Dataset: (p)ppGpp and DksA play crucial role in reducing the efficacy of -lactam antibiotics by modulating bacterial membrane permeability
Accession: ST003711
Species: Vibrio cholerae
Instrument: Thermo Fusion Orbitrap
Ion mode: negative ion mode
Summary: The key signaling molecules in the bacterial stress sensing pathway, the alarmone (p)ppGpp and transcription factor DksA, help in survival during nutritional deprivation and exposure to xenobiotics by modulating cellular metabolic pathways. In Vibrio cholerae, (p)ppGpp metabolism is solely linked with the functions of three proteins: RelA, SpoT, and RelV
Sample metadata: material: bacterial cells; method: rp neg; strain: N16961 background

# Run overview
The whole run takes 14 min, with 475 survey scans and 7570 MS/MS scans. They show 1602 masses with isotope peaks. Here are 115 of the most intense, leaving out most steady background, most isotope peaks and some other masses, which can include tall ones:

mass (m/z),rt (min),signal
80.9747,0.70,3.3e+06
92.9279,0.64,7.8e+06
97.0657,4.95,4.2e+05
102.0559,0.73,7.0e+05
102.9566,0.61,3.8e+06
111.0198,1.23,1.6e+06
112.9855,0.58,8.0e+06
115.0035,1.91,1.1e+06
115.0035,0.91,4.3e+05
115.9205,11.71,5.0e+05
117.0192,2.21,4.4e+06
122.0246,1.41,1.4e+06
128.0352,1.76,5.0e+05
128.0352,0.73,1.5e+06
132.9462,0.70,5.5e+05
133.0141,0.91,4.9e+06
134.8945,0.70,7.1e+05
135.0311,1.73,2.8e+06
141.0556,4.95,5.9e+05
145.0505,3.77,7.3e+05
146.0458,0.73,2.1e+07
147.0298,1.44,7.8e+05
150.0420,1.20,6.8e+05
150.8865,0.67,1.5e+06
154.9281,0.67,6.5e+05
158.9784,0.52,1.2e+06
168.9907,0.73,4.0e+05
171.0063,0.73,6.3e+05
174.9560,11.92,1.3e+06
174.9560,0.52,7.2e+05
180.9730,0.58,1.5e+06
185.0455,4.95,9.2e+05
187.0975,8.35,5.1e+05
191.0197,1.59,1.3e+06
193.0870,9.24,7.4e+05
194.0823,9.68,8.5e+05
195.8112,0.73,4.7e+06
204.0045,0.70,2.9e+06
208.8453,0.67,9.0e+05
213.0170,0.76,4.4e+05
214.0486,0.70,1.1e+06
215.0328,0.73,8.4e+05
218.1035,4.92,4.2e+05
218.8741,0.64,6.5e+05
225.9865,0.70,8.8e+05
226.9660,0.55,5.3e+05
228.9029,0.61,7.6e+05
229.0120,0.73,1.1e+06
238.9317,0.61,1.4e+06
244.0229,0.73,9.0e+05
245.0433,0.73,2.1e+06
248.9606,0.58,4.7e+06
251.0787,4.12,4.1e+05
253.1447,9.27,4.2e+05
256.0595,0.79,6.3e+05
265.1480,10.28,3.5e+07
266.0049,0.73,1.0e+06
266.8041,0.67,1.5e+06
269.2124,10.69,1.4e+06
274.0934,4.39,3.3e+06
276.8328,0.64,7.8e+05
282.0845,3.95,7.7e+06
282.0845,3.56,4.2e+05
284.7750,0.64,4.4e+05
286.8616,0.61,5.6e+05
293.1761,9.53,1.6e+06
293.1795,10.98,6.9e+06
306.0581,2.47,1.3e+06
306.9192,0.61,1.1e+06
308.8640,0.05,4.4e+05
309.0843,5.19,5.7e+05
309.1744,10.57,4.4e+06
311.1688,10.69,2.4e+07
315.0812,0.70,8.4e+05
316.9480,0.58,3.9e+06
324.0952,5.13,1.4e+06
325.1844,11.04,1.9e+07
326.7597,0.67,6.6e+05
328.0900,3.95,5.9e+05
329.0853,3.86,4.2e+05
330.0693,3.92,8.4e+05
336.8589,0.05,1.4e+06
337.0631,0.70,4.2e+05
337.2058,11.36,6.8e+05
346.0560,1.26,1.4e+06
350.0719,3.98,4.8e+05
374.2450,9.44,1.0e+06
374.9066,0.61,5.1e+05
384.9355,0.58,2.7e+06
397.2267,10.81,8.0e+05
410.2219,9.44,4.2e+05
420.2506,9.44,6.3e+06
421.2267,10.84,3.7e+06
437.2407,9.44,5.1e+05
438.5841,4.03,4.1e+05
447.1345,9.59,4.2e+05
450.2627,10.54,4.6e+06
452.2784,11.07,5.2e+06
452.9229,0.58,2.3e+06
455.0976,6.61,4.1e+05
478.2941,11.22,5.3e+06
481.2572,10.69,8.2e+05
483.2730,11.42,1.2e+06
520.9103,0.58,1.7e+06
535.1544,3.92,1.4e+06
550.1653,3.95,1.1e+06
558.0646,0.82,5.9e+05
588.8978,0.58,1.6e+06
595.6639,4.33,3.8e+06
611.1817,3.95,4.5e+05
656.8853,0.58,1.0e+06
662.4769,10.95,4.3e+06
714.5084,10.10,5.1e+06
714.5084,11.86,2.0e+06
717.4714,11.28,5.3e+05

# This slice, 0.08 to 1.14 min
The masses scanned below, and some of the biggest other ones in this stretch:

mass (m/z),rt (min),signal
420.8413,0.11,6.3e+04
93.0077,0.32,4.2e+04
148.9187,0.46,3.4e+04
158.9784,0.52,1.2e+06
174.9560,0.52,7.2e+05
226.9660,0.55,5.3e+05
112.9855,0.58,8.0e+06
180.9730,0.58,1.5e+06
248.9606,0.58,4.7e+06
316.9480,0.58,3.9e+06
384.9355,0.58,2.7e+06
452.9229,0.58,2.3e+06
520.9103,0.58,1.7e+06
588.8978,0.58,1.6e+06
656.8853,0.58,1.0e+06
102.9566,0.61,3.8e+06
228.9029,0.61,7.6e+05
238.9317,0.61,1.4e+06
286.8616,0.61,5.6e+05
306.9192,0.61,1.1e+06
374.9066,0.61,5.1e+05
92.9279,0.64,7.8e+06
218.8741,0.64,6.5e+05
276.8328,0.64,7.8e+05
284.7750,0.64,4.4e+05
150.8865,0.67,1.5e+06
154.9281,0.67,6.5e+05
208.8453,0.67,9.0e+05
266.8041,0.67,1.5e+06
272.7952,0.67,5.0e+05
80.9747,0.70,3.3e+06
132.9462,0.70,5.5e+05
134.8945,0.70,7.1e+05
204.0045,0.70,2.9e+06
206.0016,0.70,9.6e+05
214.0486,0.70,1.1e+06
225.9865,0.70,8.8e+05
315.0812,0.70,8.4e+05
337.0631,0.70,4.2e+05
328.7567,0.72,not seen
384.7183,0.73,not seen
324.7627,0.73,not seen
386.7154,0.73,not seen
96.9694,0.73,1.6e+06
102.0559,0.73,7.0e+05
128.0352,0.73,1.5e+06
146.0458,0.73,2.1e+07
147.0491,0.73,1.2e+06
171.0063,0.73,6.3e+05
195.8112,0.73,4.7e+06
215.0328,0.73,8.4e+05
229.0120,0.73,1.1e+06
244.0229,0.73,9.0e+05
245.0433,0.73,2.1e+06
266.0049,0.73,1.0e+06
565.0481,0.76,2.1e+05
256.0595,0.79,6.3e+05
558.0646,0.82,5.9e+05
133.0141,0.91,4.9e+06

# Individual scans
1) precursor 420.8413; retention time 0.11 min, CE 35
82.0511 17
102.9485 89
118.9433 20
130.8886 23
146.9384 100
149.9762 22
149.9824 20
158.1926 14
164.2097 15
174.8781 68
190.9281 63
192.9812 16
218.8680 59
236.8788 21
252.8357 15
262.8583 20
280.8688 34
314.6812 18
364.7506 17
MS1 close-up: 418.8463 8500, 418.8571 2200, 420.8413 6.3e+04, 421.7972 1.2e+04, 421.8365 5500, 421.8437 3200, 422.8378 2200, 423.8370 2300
Reads as inorganic or metal-containing ion.

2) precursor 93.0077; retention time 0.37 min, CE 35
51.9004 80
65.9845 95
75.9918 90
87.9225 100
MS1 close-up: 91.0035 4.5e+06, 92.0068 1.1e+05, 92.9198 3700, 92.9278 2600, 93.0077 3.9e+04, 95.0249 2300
Reads as inorganic or metal-containing ion.

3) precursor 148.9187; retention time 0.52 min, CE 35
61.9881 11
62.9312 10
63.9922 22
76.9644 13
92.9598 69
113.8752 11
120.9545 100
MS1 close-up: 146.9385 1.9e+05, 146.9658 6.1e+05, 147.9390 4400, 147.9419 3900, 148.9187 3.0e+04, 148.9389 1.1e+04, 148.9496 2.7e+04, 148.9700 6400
Reads as inorganic or metal-containing ion. The spectrum may be mixed.

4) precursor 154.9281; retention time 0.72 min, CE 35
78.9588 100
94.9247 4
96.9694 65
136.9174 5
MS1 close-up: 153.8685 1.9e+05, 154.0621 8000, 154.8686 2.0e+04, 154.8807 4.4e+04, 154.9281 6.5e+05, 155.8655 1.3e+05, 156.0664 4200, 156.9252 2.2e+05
Reads as inorganic or metal-containing ion.

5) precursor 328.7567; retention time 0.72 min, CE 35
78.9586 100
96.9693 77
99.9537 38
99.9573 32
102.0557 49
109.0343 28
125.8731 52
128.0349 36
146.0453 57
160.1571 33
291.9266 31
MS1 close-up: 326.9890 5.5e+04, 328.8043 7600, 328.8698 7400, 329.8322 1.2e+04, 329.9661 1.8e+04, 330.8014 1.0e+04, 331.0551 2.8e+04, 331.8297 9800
Reads as inorganic or metal-containing ion. This scan alone may not settle the call.

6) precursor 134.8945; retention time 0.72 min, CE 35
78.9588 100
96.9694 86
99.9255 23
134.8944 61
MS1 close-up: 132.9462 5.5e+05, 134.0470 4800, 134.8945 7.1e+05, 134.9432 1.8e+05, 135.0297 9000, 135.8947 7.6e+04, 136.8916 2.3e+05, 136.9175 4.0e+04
Reads as inorganic or metal-containing ion.

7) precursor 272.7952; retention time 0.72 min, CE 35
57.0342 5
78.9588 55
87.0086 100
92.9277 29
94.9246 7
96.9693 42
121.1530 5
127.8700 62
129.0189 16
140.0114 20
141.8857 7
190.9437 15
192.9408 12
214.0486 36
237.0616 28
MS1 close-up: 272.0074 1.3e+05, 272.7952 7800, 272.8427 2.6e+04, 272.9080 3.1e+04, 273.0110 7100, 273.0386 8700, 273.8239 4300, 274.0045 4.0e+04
Reads as inorganic or metal-containing ion. This scan alone may not settle the call. The spectrum may be mixed.

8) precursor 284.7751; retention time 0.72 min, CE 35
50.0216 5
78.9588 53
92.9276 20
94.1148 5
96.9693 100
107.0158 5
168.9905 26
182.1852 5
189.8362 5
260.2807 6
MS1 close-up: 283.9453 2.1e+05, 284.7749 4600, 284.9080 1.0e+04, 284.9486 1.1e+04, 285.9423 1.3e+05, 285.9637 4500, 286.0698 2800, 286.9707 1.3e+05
Reads as inorganic or metal-containing ion. The spectrum may be mixed.

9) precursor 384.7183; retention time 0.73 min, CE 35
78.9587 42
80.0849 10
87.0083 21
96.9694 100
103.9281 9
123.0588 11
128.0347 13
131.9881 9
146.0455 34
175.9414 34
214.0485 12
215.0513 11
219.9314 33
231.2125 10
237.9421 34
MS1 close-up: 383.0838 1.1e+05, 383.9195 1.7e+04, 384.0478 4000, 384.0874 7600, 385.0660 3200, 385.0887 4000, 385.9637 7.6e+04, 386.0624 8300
Reads as inorganic or metal-containing ion.

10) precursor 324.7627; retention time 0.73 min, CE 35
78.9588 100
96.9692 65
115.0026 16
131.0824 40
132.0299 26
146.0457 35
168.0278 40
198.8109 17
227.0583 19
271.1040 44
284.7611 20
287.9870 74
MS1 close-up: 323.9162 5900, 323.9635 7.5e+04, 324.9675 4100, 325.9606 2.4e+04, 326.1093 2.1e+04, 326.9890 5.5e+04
Reads as inorganic or metal-containing ion. This scan alone may not settle the call.

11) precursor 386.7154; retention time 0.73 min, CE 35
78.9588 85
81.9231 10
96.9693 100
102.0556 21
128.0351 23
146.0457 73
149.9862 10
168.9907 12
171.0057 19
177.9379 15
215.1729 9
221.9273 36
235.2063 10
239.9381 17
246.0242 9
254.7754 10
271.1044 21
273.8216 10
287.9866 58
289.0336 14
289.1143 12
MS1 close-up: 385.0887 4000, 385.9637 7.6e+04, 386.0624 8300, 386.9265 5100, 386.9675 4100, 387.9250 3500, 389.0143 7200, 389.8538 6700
Reads as inorganic or metal-containing ion. This scan alone may not settle the call.

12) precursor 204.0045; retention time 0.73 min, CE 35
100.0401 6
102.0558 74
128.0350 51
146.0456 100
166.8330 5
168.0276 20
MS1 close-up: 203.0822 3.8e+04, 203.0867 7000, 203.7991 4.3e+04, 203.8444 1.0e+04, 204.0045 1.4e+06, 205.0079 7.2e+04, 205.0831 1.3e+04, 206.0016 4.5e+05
Reads as inorganic or metal-containing ion. This scan alone may not settle the call.

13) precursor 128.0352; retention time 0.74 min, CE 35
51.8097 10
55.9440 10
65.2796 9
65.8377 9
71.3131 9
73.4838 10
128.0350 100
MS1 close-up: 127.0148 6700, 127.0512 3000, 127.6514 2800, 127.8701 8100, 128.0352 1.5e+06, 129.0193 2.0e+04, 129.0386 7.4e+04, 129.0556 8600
Ion formula C5H6NO3-; adduct and structure open. Another ion of the same compound would help confirm this.

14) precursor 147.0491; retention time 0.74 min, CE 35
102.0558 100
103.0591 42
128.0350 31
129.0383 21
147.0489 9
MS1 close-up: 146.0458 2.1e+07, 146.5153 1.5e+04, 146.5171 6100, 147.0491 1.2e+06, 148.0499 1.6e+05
Likely glutamic acid, NC(CCC(=O)O)C(=O)O (C5H9NO4, [M-H]-). Class: Carboxylic acids and derivatives. What was isolated is the M+1 isotope of that ion.

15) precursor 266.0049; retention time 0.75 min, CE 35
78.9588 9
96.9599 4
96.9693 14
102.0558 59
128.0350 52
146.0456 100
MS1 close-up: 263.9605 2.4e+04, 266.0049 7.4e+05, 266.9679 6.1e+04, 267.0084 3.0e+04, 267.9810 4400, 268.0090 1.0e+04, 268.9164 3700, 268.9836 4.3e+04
Ion formula probably C5H10NNaO8P-. Class: Carboxylic acids and derivatives. Another ion of the same compound would help confirm this.
Fragment ions: 146.0456 = C5H8NO4- | 128.0350 = C5H6NO3- | 102.0558 = C4H8NO2- | 96.9693 = H2O4P- | 78.9588 = O3P-

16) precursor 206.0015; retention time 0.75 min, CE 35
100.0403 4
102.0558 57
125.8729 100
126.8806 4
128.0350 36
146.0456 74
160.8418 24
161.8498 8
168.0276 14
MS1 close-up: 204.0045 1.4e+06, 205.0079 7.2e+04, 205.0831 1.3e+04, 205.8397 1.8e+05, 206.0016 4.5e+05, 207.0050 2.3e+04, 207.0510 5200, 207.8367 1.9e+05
No confident formula. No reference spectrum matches.

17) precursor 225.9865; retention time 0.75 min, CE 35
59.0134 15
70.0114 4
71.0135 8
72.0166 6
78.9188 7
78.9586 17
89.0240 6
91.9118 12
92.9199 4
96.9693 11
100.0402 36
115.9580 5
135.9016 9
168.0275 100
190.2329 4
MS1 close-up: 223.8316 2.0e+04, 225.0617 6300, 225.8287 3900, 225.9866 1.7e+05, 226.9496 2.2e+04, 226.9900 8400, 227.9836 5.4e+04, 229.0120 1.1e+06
No confident formula. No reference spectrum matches.

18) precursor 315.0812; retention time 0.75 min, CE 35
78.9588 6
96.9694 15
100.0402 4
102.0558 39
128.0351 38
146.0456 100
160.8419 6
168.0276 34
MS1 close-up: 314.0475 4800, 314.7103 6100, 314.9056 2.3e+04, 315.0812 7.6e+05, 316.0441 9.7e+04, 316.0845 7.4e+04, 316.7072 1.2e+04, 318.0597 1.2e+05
No confident formula. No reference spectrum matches.

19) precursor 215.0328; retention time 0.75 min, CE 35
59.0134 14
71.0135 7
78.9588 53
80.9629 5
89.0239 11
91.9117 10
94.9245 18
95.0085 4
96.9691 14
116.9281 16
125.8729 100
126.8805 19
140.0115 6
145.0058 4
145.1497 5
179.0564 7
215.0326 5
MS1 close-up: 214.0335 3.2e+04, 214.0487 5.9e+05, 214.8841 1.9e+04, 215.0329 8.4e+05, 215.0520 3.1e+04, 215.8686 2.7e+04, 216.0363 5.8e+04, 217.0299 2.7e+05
Ion formula probably C5H12O7P-. Much of the strong signal is not assigned to this ion.

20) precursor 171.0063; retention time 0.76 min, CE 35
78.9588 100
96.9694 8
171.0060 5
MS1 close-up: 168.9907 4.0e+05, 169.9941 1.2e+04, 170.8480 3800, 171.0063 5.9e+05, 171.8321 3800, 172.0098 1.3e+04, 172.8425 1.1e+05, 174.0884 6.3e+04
[M-H]- of C3H9O6P; best candidate, uncertain: Glycerol 3-phosphate, O=P(O)(O)OCC(O)CO.
Fragment ions: 171.0060 = C3H8O6P- precursor | 96.9694 = H2O4P- | 78.9588 = O3P-
Structure candidates for C3H9O6P [M-H]-, most likely first: 0.53 Glycerol 3-phosphate, O=P(O)(O)OCC(O)CO | 0.23 Glycerol 2-phosphate, O=P(O)(O)OC(CO)CO | 0.24 not listed

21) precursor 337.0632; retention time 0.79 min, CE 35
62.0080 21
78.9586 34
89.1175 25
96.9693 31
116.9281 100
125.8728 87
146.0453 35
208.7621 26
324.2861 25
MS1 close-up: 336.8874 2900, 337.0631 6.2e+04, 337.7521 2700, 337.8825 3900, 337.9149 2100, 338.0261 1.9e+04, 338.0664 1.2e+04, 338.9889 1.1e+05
Reads as inorganic or metal-containing ion.

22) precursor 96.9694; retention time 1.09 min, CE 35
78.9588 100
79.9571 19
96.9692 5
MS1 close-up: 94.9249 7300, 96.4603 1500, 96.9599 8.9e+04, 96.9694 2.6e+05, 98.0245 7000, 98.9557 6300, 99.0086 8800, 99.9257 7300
This mass peaks at the same time as that of scan 15, whose fragments include this mass, so it may be a piece broken off in the ion source. From this scan alone: Ion formula H2O4P-; adduct and structure open. May be an in-source fragment.
Fragment ions: 96.9692 = H2O4P- precursor | 78.9588 = O3P-

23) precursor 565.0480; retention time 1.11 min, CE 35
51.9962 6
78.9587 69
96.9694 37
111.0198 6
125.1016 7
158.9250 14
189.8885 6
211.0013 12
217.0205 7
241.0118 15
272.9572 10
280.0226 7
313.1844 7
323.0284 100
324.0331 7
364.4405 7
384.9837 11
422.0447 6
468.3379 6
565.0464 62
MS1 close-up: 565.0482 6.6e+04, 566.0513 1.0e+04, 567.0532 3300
[M-H]- of Uridine diphosphate glucose (C15H24N2O17P2); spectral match. O=c1nc(O)ccn1C1OC(COP(=O)(O)OP(=O)(O)OC2OC(CO)C(O)C(O)C2O)C(O)C1O Isomers are not excluded. Belongs to Nucleosides, nucleotides, and analogues > Pyrimidine nucleotides.
Fragment ions: 565.0464 = C15H23N2O17P2- precursor | 384.9837 = C9H11N2O11P2- | 323.0284 = C9H12N2O9P- | 280.0226 = C8H11NO8P- | 241.0118 = C6H10O8P- | 211.0013 = C5H8O7P- | 111.0198 = C4H3N2O2- | 96.9694 = H2O4P- | 78.9587 = O3P-

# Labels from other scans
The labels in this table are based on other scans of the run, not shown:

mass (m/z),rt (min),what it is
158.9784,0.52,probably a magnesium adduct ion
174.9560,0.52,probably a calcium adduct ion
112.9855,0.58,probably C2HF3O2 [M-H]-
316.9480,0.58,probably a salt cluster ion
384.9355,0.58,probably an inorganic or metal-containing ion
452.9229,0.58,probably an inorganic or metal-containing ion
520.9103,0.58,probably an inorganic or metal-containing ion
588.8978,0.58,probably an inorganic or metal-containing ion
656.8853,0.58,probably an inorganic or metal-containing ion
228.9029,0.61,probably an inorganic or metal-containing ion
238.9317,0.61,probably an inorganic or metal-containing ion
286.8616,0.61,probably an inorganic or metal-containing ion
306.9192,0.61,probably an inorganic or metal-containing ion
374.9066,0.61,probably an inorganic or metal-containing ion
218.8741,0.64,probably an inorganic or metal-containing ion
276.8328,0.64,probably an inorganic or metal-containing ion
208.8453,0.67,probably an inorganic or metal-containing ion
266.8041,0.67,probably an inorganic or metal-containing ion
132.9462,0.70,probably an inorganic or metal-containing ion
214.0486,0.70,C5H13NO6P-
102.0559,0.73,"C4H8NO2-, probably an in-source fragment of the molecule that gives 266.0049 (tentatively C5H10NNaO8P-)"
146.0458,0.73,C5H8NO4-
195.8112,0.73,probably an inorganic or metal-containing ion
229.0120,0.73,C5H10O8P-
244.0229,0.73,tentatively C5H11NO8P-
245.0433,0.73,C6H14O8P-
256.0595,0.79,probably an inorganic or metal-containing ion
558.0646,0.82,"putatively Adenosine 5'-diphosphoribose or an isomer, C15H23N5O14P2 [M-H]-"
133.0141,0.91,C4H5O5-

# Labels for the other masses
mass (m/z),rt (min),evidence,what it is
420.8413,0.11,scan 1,probably an inorganic or metal-containing ion
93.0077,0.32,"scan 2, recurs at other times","probably an inorganic or metal-containing ion (perhaps background, or a peak's tail)"
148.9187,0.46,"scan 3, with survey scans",probably an isotope peak of 146.9233
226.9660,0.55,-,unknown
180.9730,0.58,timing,probably [M-H+HCOONa]- of the molecule that gives 112.9855 (C2HF3O2)
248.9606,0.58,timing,probably [2M+Na-2H]- of the molecule that gives 112.9855 (C2HF3O2)
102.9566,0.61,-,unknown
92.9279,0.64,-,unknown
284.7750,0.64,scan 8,probably an inorganic or metal-containing ion
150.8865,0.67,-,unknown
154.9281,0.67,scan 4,probably an inorganic or metal-containing ion
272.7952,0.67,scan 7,probably an inorganic or metal-containing ion
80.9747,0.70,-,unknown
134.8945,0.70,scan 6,probably an inorganic or metal-containing ion
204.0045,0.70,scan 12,probably an inorganic or metal-containing ion
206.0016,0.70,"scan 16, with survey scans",probably an isotope peak of 204.0045
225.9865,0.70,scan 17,unknown
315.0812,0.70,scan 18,unknown
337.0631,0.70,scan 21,probably an inorganic or metal-containing ion
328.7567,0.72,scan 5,"probably an inorganic or metal-containing ion (not in the survey scan, so doubtful)"
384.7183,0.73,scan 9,"probably an inorganic or metal-containing ion (not in the survey scan, so doubtful)"
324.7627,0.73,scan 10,"probably an inorganic or metal-containing ion (not in the survey scan, so doubtful)"
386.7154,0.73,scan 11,"probably an inorganic or metal-containing ion (not in the survey scan, so doubtful)"
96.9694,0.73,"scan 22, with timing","H2O4P-, probably an in-source fragment of the molecule that gives 266.0049 (tentatively C5H10NNaO8P-)"
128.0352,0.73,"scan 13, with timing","C5H6NO3-, probably an in-source fragment of the molecule that gives 266.0049 (tentatively C5H10NNaO8P-)"
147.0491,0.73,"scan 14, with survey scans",probably an isotope peak of 146.0458
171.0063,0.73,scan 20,"tentatively Glycerol 3-phosphate, C3H9O6P [M-H]-"
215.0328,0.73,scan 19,tentatively C5H12O7P- (the spectrum may be mixed)
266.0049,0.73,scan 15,tentatively C5H10NNaO8P-
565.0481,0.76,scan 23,"putatively Uridine diphosphate glucose or an isomer, C15H24N2O17P2 [M-H]-"

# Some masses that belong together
- At 0.58 min, 3 masses probably come from one molecule, C2HF3O2: 112.9855 [M-H]-, 180.9730 [M-H+HCOONa]- and 248.9606 [2M+Na-2H]-.